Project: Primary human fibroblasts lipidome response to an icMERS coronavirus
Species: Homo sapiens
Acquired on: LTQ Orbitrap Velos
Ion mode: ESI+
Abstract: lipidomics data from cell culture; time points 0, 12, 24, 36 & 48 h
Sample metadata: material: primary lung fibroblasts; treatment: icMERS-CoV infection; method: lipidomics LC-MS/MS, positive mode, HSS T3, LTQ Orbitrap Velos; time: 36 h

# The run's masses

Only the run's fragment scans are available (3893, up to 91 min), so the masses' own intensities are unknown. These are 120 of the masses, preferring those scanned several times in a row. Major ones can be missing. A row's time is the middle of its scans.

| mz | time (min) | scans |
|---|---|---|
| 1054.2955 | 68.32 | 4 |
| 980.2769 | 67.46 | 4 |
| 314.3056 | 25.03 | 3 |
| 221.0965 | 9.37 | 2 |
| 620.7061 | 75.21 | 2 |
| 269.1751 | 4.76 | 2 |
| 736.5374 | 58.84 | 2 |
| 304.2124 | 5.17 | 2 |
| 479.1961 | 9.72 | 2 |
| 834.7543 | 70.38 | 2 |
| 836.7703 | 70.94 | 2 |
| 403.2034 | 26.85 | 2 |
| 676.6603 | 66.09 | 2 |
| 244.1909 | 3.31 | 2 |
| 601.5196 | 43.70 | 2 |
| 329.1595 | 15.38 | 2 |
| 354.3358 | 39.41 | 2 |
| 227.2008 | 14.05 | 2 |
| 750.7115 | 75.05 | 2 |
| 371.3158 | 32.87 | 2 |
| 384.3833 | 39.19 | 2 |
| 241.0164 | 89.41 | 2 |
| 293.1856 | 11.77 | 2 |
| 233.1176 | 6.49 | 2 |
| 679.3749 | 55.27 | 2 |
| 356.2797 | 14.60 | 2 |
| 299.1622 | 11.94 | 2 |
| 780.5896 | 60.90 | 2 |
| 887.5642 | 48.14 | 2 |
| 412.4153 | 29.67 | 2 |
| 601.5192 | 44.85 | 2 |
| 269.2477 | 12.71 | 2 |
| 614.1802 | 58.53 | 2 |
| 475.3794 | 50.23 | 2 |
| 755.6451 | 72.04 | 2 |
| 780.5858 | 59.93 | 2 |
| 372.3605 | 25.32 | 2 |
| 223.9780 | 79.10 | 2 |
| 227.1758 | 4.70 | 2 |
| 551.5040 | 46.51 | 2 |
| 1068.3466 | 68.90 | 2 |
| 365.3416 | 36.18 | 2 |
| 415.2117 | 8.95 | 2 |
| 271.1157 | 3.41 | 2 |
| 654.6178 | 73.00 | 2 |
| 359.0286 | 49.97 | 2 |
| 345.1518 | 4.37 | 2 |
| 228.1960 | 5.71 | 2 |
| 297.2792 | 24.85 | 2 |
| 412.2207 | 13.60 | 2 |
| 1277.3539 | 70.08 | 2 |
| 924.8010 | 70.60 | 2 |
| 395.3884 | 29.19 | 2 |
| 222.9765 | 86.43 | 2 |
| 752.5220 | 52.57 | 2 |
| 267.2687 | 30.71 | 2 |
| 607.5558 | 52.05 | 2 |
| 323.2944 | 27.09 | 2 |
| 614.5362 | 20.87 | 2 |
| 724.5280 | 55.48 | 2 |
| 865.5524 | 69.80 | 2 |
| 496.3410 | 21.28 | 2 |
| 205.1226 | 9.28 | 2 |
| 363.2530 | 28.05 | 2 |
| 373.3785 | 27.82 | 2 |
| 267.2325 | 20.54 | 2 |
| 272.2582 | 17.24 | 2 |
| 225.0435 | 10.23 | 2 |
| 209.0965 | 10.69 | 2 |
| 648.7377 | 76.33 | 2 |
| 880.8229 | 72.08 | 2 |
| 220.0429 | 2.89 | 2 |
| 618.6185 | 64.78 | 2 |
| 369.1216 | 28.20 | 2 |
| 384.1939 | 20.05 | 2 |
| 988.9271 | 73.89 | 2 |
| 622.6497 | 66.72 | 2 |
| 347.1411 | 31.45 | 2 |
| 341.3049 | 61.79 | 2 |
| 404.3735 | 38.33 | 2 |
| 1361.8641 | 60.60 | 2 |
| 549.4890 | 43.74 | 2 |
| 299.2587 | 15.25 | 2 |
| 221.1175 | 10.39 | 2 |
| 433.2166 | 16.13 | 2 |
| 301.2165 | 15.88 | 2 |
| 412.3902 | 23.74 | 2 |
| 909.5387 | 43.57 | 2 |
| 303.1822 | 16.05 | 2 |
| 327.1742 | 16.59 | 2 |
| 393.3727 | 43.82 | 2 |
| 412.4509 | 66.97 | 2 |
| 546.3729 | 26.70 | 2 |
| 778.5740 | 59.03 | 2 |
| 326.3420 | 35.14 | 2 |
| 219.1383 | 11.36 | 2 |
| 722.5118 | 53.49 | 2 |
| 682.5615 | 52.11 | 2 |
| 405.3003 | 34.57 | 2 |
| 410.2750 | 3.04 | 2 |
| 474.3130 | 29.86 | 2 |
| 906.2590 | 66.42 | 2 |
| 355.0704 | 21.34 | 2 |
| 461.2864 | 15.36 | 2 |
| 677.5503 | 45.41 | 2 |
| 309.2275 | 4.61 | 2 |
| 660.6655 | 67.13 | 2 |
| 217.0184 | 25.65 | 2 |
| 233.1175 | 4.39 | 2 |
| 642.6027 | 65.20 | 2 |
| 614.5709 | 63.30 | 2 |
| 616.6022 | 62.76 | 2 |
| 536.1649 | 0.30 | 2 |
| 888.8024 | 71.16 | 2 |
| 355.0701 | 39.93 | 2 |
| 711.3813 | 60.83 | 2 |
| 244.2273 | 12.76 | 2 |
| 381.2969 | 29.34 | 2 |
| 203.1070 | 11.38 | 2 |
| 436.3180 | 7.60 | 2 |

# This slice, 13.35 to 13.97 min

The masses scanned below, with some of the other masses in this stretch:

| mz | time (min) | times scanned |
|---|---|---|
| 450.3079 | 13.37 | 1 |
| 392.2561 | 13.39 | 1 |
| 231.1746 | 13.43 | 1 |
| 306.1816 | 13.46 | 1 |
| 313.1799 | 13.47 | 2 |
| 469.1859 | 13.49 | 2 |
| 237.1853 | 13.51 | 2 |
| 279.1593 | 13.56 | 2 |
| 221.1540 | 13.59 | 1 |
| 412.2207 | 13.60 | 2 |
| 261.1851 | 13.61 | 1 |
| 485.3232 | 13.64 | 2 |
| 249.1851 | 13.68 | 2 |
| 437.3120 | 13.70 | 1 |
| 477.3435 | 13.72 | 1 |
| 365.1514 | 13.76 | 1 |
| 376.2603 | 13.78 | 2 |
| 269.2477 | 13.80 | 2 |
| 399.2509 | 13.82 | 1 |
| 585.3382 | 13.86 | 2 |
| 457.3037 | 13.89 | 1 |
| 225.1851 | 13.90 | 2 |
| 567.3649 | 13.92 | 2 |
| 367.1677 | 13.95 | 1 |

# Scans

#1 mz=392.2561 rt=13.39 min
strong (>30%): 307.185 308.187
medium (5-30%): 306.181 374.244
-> Ion formula probably C21H34N3O4+. This scan alone may not settle the call. (p = 0.72).
Peak formulas, by exact mass:
- 306.181 = C16H24N3O3+ loss of C5H10O
- 308.187 = C17H26NO4+ loss of C4H8N2
- 374.244 = C21H32N3O3+ loss of H2O

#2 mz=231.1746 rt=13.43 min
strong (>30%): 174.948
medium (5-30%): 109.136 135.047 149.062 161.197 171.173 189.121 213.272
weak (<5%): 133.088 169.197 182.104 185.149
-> Ion formula C16H23O+; adduct and structure open. This scan alone may not settle the call. Some main peaks are unassigned, so the spectrum may be mixed.

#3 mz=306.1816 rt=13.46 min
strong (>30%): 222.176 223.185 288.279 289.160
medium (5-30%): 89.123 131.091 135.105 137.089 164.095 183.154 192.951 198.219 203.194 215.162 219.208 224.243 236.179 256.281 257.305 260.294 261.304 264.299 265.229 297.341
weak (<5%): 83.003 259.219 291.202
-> Ion formula probably C16H24N3O3+. This scan alone may not settle the call. Some main peaks are unassigned, so the spectrum may be mixed.

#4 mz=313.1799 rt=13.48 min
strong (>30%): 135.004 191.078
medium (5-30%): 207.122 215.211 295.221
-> Ion formula C20H25O3+; adduct and structure open. This scan alone may not settle the call. Some main peaks are unassigned, so the spectrum may be mixed.

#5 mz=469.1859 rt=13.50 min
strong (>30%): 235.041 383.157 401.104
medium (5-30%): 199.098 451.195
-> Ion formula probably C26H29O8+. This scan alone may not settle the call. Some main peaks are unassigned, so the spectrum may be mixed.

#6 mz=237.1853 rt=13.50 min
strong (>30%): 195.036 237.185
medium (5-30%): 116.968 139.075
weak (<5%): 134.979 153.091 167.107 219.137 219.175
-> Ion C15H25O2+, likely [M+H]+ of C15H24O2; structure open.

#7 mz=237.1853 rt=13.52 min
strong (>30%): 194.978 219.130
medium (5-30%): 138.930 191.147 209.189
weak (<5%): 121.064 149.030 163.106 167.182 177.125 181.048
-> Ion formula probably C15H25O2+. Some main peaks are unassigned, so the spectrum may be mixed.

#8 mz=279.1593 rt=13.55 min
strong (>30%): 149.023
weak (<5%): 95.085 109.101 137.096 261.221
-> Tentatively Dibutyl phthalate, CCCCOC(=O)c1ccccc1C(=O)OCCCC or a related isomer (C16H22O4, [M+H]+). (p = 0.51). Class: Benzene and substituted derivatives.
Peak formulas, by exact mass:
- 95.085 = C7H11+ loss of C9H12O4
- 109.101 = C8H13+ loss of C8H10O4
- 137.096 = C9H13O+ loss of C7H10O3
- 149.023 = C8H5O3+ loss of C8H18O

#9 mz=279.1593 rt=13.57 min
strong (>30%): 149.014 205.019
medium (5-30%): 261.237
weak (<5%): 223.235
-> Ion formula C16H23O4+; adduct and structure open. This scan alone may not settle the call. Some main peaks are unassigned, so the spectrum may be mixed.

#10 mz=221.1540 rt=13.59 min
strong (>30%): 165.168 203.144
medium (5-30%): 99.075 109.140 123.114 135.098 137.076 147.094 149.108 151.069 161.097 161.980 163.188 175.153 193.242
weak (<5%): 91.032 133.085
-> Ion formula probably C14H21O2+. (p = 0.88).
Peak formulas, by exact mass:
- 161.097 = C11H13O+ loss of C3H8O
- 203.144 = C14H19O+ loss of H2O

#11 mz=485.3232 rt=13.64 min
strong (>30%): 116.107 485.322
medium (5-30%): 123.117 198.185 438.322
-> Ion formula probably C25H45N2O7+. (p = 0.76).
Peak formulas, by exact mass:
- 116.107 = C6H14NO+
- 123.117 = C9H15+
- 198.185 = C12H24NO+
- 485.322 = precursor

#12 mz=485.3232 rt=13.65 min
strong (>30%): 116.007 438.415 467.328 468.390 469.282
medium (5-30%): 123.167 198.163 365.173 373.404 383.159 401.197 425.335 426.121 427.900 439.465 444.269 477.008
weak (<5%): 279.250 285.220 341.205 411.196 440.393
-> Ion formula probably C25H45N2O7+. This scan alone may not settle the call. Some main peaks are unassigned, so the spectrum may be mixed.

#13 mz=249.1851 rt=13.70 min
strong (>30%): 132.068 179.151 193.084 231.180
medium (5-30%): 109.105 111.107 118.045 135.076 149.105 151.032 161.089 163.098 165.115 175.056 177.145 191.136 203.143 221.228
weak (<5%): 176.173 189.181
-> Ion formula C16H25O2+; adduct and structure open. This scan alone may not settle the call. Some main peaks are unassigned, so the spectrum may be mixed.

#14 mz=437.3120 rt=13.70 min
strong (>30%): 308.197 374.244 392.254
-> Ion formula probably C23H41N4O4+. (p = 0.54).
Peak formulas, by exact mass:
- 308.197 = C16H26N3O3+ loss of C7H15NO
- 374.244 = C21H32N3O3+
- 392.254 = C21H34N3O4+ loss of C2H7N

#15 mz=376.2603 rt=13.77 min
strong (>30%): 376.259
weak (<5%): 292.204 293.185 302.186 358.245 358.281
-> [M+H]+ of C21H33N3O3, probably CC(C)(C)C(=O)Nc1cc(NC(=O)C(C)(C)C)cc(NC(=O)C(C)(C)C)c1. (p = 0.77).
Candidates for C21H33N3O3 [M+H]+, with the chance of each:
- CC(C)(C)C(=O)Nc1cc(NC(=O)C(C)(C)C)cc(NC(=O)C(C)(C)C)c1 (0.77)
- something else (0.23)
Peak formulas, by exact mass:
- 293.185 = C16H25N2O3+ loss of C5H9N
- 302.186 = C17H24N3O2+ loss of C4H10O
- 376.259 = precursor

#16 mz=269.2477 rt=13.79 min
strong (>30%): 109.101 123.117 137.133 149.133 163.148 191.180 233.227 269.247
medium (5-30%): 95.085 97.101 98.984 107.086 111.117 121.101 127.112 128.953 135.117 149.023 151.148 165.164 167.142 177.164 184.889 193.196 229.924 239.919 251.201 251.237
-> Ion C17H33O2+, likely [M+H]+ of C17H32O2; structure open. (p = 0.83).
Peak formulas, by exact mass:
- 95.085 = C7H11+ loss of C10H22O2
- 97.101 = C7H13+ loss of C10H20O2
- 107.086 = C8H11+
- 109.101 = C8H13+ loss of C9H20O2
- 111.117 = C8H15+ loss of C9H18O2
- 121.101 = C9H13+
- 123.117 = C9H15+ loss of C8H18O2
- 127.112 = C8H15O+ loss of C9H18O
- 135.117 = C10H15+
- 137.133 = C10H17+ loss of C7H16O2
- 151.148 = C11H19+ loss of C6H14O2
- 165.164 = C12H21+ loss of C5H12O2
- 167.142 = C11H19O+ loss of C6H14O
- 191.180 = C14H23+
- 193.196 = C14H25+ loss of C3H8O2
- 233.227 = C17H29+ loss of 2 H2O
- 251.237 = C17H31O+ loss of H2O
- 269.247 = precursor

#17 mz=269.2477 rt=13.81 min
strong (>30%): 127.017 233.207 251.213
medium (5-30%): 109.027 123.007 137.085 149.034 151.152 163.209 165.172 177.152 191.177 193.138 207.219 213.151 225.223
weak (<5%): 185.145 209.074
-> Ion formula C17H33O2+; adduct and structure open. This scan alone may not settle the call. Some main peaks are unassigned, so the spectrum may be mixed.

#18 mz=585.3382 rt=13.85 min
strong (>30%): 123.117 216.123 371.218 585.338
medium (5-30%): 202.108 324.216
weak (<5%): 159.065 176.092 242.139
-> Fragments with one fitting formula: 123.117 C9H15+. Formula candidates: C29H49N2O10+ 0.32.

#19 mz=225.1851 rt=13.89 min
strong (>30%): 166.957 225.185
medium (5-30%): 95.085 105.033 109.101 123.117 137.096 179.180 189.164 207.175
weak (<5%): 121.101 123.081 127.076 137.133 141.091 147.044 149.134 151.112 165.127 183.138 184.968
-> Ion C14H25O2+, likely [M+H]+ of C14H24O2; structure open. (p = 0.94).
Peak formulas, by exact mass:
- 95.085 = C7H11+ loss of C7H14O2
- 109.101 = C8H13+ loss of C6H12O2
- 121.101 = C9H13+ loss of C5H12O2
- 123.081 = C8H11O+ loss of C6H14O
- 123.117 = C9H15+ loss of C5H10O2
- 127.076 = C7H11O2+ loss of C7H14
- 137.096 = C9H13O+ loss of C5H12O
- 137.133 = C10H17+ loss of C4H8O2
- 141.091 = C8H13O2+ loss of C6H12
- 151.112 = C10H15O+ loss of C4H10O
- 165.127 = C11H17O+ loss of C3H8O
- 179.180 = C13H23+ loss of CH2O2
- 183.138 = C11H19O2+ loss of C3H6
- 189.164 = C14H21+ loss of 2 H2O
- 207.175 = C14H23O+ loss of H2O
- 225.185 = precursor

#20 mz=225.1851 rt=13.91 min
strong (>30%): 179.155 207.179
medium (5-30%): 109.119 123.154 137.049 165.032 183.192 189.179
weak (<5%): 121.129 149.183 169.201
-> Ion formula probably C14H25O2+. Some main peaks are unassigned, so the spectrum may be mixed.

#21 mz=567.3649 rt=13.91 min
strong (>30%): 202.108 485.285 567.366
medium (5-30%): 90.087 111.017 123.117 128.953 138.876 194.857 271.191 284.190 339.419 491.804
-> Ion C30H51N2O8+, likely [M+H]+ of C30H50N2O8; structure open. (p = 0.71).
Peak formulas, by exact mass:
- 123.117 = C9H15+
- 202.108 = C9H16NO4+
- 271.191 = C15H27O4+
- 485.285 = C24H41N2O8+ loss of C6H10
- 567.366 = precursor

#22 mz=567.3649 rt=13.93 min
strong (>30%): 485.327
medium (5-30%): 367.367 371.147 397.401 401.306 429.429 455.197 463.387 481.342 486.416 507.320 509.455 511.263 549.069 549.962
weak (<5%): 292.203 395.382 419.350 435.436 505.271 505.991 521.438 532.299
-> Ion formula probably C30H51N2O8+. This scan alone may not settle the call.

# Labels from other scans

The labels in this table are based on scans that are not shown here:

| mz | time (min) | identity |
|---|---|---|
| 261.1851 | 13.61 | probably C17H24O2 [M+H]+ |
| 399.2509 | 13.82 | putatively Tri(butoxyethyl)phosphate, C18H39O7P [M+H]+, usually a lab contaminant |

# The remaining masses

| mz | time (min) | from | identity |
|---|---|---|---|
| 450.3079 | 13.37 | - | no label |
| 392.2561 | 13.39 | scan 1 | tentatively C21H34N3O4+ |
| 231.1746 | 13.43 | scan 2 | probably C16H23O+ (the spectrum may be mixed) |
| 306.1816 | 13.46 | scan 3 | tentatively C16H24N3O3+ (the spectrum may be mixed) |
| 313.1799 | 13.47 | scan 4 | probably C20H25O3+ (the spectrum may be mixed) |
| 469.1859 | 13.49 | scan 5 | tentatively C26H29O8+ (the spectrum may be mixed) |
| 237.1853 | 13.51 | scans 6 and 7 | probably C15H24O2 [M+H]+ |
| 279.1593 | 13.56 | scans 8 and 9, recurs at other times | tentatively Dibutyl phthalate or an isomer, C16H22O4 [M+H]+, usually a lab contaminant (perhaps background, or a peak's tail) |
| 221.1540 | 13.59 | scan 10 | tentatively C14H21O2+ |
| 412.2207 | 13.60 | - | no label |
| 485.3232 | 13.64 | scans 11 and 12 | tentatively C25H45N2O7+ |
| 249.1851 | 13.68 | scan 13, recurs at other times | probably C16H25O2+ (the spectrum may be mixed) (perhaps background, or a peak's tail) |
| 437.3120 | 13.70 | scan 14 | tentatively C23H41N4O4+ |
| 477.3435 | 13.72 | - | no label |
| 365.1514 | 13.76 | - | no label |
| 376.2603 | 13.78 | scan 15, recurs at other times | likely CC(C)(C)C(=O)Nc1cc(NC(=O)C(C)(C)C)cc(NC(=O)C(C)(C)C)c1, C21H33N3O3 [M+H]+, usually a lab contaminant (perhaps background, or a peak's tail) |
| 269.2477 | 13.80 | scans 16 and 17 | probably C17H32O2 [M+H]+ |
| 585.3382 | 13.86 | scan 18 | no label |
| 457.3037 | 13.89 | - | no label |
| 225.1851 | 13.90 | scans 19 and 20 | probably C14H24O2 [M+H]+ |
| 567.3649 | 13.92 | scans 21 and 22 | probably C30H50N2O8 [M+H]+ |
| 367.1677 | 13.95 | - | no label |